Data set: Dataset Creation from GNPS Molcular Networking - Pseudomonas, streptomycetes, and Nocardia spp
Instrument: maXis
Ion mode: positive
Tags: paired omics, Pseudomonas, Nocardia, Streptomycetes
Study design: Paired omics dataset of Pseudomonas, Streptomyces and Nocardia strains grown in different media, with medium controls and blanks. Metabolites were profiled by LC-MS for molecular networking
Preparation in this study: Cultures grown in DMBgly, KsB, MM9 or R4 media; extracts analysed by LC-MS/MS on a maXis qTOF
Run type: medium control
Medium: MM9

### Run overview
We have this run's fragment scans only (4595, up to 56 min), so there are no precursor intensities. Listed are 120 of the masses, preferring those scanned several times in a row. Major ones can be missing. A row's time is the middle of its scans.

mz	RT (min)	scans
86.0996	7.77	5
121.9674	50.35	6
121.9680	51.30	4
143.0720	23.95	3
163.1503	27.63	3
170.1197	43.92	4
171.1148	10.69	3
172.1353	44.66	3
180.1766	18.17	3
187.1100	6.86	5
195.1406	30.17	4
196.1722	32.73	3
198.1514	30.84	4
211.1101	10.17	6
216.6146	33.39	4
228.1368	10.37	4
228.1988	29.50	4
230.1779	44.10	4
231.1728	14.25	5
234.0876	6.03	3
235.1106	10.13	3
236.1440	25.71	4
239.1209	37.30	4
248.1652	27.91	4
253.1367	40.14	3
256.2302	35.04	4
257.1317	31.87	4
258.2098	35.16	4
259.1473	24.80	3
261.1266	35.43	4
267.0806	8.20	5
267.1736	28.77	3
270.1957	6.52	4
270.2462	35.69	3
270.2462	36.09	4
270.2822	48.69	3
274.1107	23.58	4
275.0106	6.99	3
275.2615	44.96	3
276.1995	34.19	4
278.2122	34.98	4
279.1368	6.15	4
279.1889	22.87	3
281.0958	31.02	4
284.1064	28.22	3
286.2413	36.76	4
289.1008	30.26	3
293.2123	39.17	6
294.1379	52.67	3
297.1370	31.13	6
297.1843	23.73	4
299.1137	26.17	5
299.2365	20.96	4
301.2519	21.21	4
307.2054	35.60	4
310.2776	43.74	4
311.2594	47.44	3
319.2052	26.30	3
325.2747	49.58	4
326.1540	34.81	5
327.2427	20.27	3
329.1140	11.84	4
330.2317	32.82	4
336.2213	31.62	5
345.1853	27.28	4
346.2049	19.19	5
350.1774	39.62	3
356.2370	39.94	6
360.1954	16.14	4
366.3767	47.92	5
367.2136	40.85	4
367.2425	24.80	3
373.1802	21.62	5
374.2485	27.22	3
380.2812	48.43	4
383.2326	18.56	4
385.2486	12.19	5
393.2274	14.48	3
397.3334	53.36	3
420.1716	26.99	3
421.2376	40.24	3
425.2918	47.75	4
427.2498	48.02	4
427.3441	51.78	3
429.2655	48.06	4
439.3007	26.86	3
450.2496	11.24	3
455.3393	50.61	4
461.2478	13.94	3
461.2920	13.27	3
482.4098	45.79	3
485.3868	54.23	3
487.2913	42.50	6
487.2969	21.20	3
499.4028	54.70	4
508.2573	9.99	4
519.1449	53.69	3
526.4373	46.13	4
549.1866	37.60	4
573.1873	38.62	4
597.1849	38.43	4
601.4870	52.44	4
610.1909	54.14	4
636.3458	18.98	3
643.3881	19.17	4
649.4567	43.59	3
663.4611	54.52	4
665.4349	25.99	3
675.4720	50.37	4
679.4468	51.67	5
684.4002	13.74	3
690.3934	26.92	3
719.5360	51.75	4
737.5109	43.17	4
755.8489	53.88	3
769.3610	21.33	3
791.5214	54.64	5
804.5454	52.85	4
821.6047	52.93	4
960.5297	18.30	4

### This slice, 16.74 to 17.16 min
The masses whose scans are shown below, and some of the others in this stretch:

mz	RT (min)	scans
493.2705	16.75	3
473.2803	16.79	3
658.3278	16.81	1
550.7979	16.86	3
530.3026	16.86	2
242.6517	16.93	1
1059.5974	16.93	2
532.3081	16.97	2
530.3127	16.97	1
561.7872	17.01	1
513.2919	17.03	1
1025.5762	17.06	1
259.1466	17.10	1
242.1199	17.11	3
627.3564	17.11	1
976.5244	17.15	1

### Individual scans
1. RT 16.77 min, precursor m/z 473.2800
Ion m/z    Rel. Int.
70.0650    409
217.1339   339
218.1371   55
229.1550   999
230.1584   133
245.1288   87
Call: Composition C25H37N4O5+; not identified further. (p = 0.94). Likely class: Polypeptides.
Assigned peaks:
  m/z 70.0650 C4H8N+
  m/z 217.1339 C13H17N2O+
  m/z 229.1550 C11H21N2O3+
  m/z 245.1288 C14H17N2O2+

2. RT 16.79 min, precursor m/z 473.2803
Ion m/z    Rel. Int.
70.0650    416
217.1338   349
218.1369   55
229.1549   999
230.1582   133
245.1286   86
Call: Composition C25H37N4O5+; not identified further. (p = 0.94). Likely class: Polypeptides.
Assigned peaks:
  m/z 70.0650 C4H8N+
  m/z 217.1338 C13H17N2O+
  m/z 229.1549 C11H21N2O3+
  m/z 245.1286 C14H17N2O2+

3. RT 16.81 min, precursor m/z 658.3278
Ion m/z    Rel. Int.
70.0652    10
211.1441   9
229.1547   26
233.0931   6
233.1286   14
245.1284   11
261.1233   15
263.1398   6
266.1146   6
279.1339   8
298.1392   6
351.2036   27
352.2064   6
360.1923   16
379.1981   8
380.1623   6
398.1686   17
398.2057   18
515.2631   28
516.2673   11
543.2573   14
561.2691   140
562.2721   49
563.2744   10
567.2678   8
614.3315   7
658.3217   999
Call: C34H45N5NaO7+; most likely C34H45N5O7 as [M+Na]+. No structure assigned. (p = 0.91).
Assigned peaks:
  m/z 70.0652 C4H8N+
  m/z 211.1441 C11H19N2O2+
  m/z 229.1547 C11H21N2O3+
  m/z 233.1286 C13H17N2O2+
  m/z 245.1284 C14H17N2O2+
  m/z 261.1233 C14H17N2O3+
  m/z 263.1398 C14H19N2O3+
  m/z 279.1339 C14H19N2O4+
  m/z 360.1923 C19H26N3O4+
  m/z 379.1981 C18H27N4O5+
  m/z 398.2057 C20H29N3NaO4+
  m/z 515.2631 C28H36N4NaO4+
  m/z 543.2573 C29H36N4NaO5+
  m/z 561.2691 C29H38N4NaO6+ (C5H7NO lost)
  m/z 614.3315 C33H45N5NaO5+ (CO2 lost)
  m/z 658.3217 C34H45N5NaO7+ precursor

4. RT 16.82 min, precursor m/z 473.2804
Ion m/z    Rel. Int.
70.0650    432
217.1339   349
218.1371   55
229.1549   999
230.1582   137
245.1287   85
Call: Composition C25H37N4O5+; not identified further. (p = 0.94). Likely class: Polypeptides.
Assigned peaks:
  m/z 70.0650 C4H8N+
  m/z 217.1339 C13H17N2O+
  m/z 229.1549 C11H21N2O3+
  m/z 245.1287 C14H17N2O2+

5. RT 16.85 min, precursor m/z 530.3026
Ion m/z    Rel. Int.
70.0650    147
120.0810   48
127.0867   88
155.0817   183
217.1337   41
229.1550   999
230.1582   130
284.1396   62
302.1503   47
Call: C27H40N5O6+; most likely C27H39N5O6 as [M+H]+. No structure assigned. (p = 0.99). Likely class: Polypeptides.
Chance of each structure for C27H39N5O6 [M+H]+:
  CCC(C)C(NC(=O)C1CCCN1C(=O)C(Cc1ccccc1)NC(=O)C1CCCN1C(=O)CN)C(=O)O, p=0.49
  CC(C)CC(NC(=O)C1CCCN1C(=O)C(Cc1ccccc1)NC(=O)C1CCCN1C(=O)CN)C(=O)O, p=0.21
  none of these, p=0.30
Assigned peaks:
  m/z 70.0650 C4H8N+
  m/z 120.0810 C8H10N+
  m/z 127.0867 C6H11N2O+
  m/z 155.0817 C7H11N2O2+
  m/z 217.1337 C13H17N2O+
  m/z 229.1550 C11H21N2O3+
  m/z 284.1396 C16H18N3O2+
  m/z 302.1503 C16H20N3O3+

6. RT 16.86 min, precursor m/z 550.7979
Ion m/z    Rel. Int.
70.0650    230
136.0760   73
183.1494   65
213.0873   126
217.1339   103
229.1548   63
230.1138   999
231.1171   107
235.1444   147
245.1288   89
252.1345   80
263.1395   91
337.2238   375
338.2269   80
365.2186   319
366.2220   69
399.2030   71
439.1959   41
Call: Fragments with one fitting formula: 136.0760 C8H10NO+, 70.0650 C4H8N+. Possible markers: 70.0650 (proline immonium). No confident formula. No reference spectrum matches.

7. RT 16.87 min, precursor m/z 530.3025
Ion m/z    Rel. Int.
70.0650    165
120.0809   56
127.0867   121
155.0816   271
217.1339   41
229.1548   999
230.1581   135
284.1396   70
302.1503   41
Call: C27H40N5O6+; most likely C27H39N5O6 as [M+H]+. No structure assigned. (p = 1.00). Likely class: Polypeptides.
Chance of each structure for C27H39N5O6 [M+H]+:
  CCC(C)C(NC(=O)C1CCCN1C(=O)C(Cc1ccccc1)NC(=O)C1CCCN1C(=O)CN)C(=O)O, p=0.49
  CC(C)CC(NC(=O)C1CCCN1C(=O)C(Cc1ccccc1)NC(=O)C1CCCN1C(=O)CN)C(=O)O, p=0.21
  none of these, p=0.30
Assigned peaks:
  m/z 70.0650 C4H8N+
  m/z 120.0809 C8H10N+
  m/z 127.0867 C6H11N2O+
  m/z 155.0816 C7H11N2O2+
  m/z 217.1339 C13H17N2O+
  m/z 229.1548 C11H21N2O3+
  m/z 284.1396 C16H18N3O2+
  m/z 302.1503 C16H20N3O3+

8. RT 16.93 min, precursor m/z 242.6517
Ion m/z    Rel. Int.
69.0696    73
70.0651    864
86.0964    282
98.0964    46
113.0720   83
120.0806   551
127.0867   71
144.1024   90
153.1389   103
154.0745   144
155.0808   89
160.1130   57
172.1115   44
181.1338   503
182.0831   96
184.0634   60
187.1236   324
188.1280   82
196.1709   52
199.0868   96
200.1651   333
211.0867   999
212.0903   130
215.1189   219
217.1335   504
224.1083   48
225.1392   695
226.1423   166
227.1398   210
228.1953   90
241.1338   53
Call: No confident formula. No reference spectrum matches.

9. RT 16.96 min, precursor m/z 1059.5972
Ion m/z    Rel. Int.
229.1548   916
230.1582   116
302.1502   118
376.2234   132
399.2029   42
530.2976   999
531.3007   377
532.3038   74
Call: Comes out with scan 5, and the two masses fit one molecule, C27H39N5O6, as [M+H]+ there and [2M+H]+ here. That would make the ion C54H79N10O12+.

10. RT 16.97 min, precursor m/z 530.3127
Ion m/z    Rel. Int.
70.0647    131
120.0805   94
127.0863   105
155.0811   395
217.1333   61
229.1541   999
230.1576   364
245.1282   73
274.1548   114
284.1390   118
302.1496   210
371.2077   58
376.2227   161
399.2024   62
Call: Fragments with one fitting formula: 120.0805 C8H10N+, 70.0647 C4H8N+. No confident formula. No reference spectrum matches.

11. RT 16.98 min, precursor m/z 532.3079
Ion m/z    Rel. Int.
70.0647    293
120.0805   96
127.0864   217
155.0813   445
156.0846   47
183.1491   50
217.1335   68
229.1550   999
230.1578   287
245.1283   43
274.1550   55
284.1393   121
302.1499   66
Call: Fragments with one fitting formula: 127.0864 C6H11N2O+, 120.0805 C8H10N+, 70.0647 C4H8N+. Possible markers: 70.0647 (proline immonium). No confident formula. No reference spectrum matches.

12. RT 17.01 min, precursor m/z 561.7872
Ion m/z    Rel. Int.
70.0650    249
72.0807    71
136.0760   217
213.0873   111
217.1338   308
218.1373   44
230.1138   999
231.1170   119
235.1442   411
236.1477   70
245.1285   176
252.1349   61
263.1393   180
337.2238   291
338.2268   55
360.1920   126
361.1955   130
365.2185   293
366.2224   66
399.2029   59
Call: Fragments with one fitting formula: 136.0760 C8H10NO+, 72.0807 C4H10N+, 70.0650 C4H8N+. Possible markers: 136.0760 (tyrosine immonium), 70.0650 (proline immonium). No confident formula. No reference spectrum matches.

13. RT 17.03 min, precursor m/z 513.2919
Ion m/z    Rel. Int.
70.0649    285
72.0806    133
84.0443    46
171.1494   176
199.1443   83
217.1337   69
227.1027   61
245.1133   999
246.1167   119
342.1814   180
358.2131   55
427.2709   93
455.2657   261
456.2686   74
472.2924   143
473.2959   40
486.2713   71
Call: Fragments with one fitting formula: 171.1494 C9H19N2O+, 72.0806 C4H10N+, 70.0649 C4H8N+. Possible markers: 70.0649 (proline immonium). No confident formula. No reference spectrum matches.

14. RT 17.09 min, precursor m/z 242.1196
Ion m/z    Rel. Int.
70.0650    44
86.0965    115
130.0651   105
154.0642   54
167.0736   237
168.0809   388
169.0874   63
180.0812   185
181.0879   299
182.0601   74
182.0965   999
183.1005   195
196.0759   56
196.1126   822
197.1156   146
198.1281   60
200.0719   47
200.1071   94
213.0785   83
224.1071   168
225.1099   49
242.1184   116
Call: Composition C15H16NO2+; not identified further. (p = 0.99).
Assigned peaks:
  m/z 70.0650 C4H8N+
  m/z 130.0651 C9H8N+
  m/z 167.0736 C12H9N+•
  m/z 168.0809 C12H10N+ (C3H6O2 lost)
  m/z 180.0812 C13H10N+ (C2H6O2 lost)
  m/z 181.0879 C13H11N+•
  m/z 182.0601 C12H8NO+ (C3H8O lost)
  m/z 182.0965 C13H12N+ (C2H4O2 lost)
  m/z 196.0759 C13H10NO+ (C2H6O lost)
  m/z 196.1126 C14H14N+ (CH2O2 lost)
  m/z 198.1281 C14H16N+ (CO2 lost)
  m/z 200.1071 C13H14NO+ (C2H2O lost)
  m/z 224.1071 C15H14NO+ (H2O lost)
  m/z 242.1184 C15H16NO2+ precursor

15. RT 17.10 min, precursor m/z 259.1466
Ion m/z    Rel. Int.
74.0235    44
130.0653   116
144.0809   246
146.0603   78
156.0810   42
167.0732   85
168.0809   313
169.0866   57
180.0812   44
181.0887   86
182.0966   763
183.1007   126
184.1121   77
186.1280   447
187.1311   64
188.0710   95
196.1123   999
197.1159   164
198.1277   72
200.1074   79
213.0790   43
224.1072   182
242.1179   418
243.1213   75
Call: C15H19N2O2+; most likely C15H18N2O2 as [M+H]+. No structure assigned. (p = 0.97).
Chance of each structure for C15H18N2O2 [M+H]+:
  CCCC1NC(C(=O)O)Cc2c1[nH]c1ccccc21, p=0.15
  CCC1(C)NC(C(=O)O)Cc2c1[nH]c1ccccc21, p=0.09
  CC(C)C1NC(C(=O)O)Cc2c1[nH]c1ccccc21, p=0.05
  none of these, p=0.71
Assigned peaks:
  m/z 74.0235 C2H4NO2+
  m/z 130.0653 C9H8N+
  m/z 144.0809 C10H10N+
  m/z 146.0603 C9H8NO+
  m/z 156.0810 C11H10N+
  m/z 168.0809 C12H10N+ (C3H9NO2 lost)
  m/z 180.0812 C13H10N+
  m/z 182.0966 C13H12N+ (C2H7NO2 lost)
  m/z 184.1121 C13H14N+ (C2H5NO2 lost)
  m/z 186.1280 C13H16N+ (C2H3NO2 lost)
  m/z 188.0710 C11H10NO2+ (C4H9N lost)
  m/z 196.1123 C14H14N+ (CH5NO2 lost)
  m/z 198.1277 C14H16N+ (CH3NO2 lost)
  m/z 200.1074 C13H14NO+ (C2H5NO lost)
  m/z 224.1072 C15H14NO+ (H2O + NH3 lost)
  m/z 242.1179 C15H16NO2+ (NH3 lost)

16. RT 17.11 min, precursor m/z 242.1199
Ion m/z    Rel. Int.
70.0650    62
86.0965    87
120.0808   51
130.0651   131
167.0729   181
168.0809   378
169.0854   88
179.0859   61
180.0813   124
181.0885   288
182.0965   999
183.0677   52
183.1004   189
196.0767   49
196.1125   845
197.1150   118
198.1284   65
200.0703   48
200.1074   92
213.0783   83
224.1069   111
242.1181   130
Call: Comes out with scan 15, and together they fit one molecule, C15H18N2O2, as [M+H]+ there and [M+H-NH3]+ here. The ion is then C15H16NO2+.
Assigned peaks:
  m/z 70.0650 C4H8N+
  m/z 120.0808 C8H10N+
  m/z 130.0651 C9H8N+
  m/z 167.0729 C12H9N+•
  m/z 168.0809 C12H10N+ (C3H6O2 lost)
  m/z 179.0859 C14H11+ (CH5NO2 lost)
  m/z 180.0813 C13H10N+ (C2H6O2 lost)
  m/z 181.0885 C13H11N+•
  m/z 182.0965 C13H12N+ (C2H4O2 lost)
  m/z 196.0767 C13H10NO+ (C2H6O lost)
  m/z 196.1125 C14H14N+ (CH2O2 lost)
  m/z 198.1284 C14H16N+ (CO2 lost)
  m/z 200.0703 C12H10NO2+ (C3H6 lost)
  m/z 200.1074 C13H14NO+ (C2H2O lost)
  m/z 224.1069 C15H14NO+ (H2O lost)
  m/z 242.1181 C15H16NO2+ precursor

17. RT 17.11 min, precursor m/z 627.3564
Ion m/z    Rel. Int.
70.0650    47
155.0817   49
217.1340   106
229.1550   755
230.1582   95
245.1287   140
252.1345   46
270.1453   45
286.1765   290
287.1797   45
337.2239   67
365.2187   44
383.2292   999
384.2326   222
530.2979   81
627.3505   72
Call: [M+H]+ of C32H46N6O7; probably Isoleucine, L-prolyl-phenylalanyl-prolylglycyl-prolyl-, CCC(C)C(NC(=O)C1CCCN1C(=O)CNC(=O)C1CCCN1C(=O)C(Cc1ccccc1)NC(=O)C1CCCN1)C(=O)O or a near isomer. (p = 0.70).
Assigned peaks:
  m/z 70.0650 C4H8N+
  m/z 155.0817 C7H11N2O2+
  m/z 217.1340 C13H17N2O+
  m/z 229.1550 C11H21N2O3+
  m/z 245.1287 C14H17N2O2+
  m/z 252.1345 C12H18N3O3+
  m/z 270.1453 C12H20N3O4+
  m/z 286.1765 C13H24N3O4+
  m/z 337.2239 C17H29N4O3+
  m/z 365.2187 C18H29N4O4+
  m/z 383.2292 C18H31N4O5+
  m/z 530.2979 C27H40N5O6+ (C5H7NO lost)
  m/z 627.3505 C32H47N6O7+ precursor

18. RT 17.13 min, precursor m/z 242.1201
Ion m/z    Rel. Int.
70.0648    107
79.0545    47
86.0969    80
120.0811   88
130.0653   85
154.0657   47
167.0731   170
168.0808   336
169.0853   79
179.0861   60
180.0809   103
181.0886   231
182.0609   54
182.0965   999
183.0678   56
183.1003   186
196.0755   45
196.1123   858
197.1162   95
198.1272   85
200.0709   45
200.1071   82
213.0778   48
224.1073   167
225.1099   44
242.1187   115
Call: Comes out with scan 15, and the two masses fit one molecule, C15H18N2O2, as [M+H]+ there and [M+H-NH3]+ here. That would make the ion C15H16NO2+.
Assigned peaks:
  m/z 70.0648 C4H8N+
  m/z 79.0545 C6H7+
  m/z 120.0811 C8H10N+
  m/z 130.0653 C9H8N+
  m/z 154.0657 C11H8N+ (C4H8O2 lost)
  m/z 167.0731 C12H9N+•
  m/z 168.0808 C12H10N+ (C3H6O2 lost)
  m/z 179.0861 C14H11+ (CH5NO2 lost)
  m/z 180.0809 C13H10N+ (C2H6O2 lost)
  m/z 181.0886 C13H11N+•
  m/z 182.0609 C12H8NO+ (C3H8O lost)
  m/z 182.0965 C13H12N+ (C2H4O2 lost)
  m/z 196.0755 C13H10NO+ (C2H6O lost)
  m/z 196.1123 C14H14N+ (CH2O2 lost)
  m/z 198.1272 C14H16N+ (CO2 lost)
  m/z 200.0709 C12H10NO2+ (C3H6 lost)
  m/z 200.1071 C13H14NO+ (C2H2O lost)
  m/z 224.1073 C15H14NO+ (H2O lost)
  m/z 242.1187 C15H16NO2+ precursor

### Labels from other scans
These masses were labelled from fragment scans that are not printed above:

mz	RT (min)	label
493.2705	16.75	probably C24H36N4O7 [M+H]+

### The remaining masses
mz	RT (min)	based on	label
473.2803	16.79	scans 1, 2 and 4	C25H37N4O5+
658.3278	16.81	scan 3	probably C34H45N5O7 [M+Na]+
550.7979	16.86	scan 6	unassigned
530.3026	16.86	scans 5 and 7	probably C27H39N5O6 [M+H]+
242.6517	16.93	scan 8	unassigned
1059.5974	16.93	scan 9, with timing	probably [2M+H]+ of the molecule that gives 530.3026 (C27H39N5O6)
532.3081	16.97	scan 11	unassigned
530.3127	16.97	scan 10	unassigned
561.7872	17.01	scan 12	unassigned
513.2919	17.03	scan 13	unassigned
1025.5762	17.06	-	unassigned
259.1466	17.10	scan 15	probably C15H18N2O2 [M+H]+
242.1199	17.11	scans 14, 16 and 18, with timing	probably [M+H-NH3]+ of the molecule that gives 259.1466 (C15H18N2O2)
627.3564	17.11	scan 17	likely Isoleucine, L-prolyl-phenylalanyl-prolylglycyl-prolyl- or an isomer, C32H46N6O7 [M+H]+
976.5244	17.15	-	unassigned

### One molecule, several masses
- At 16.86 min, 2 masses probably come from one molecule, C27H39N5O6: 530.3026 [M+H]+ and 1059.5974 [2M+H]+.
- At 17.10 min, 2 masses probably come from one molecule, C15H18N2O2: 259.1466 [M+H]+ and 242.1199 [M+H-NH3]+.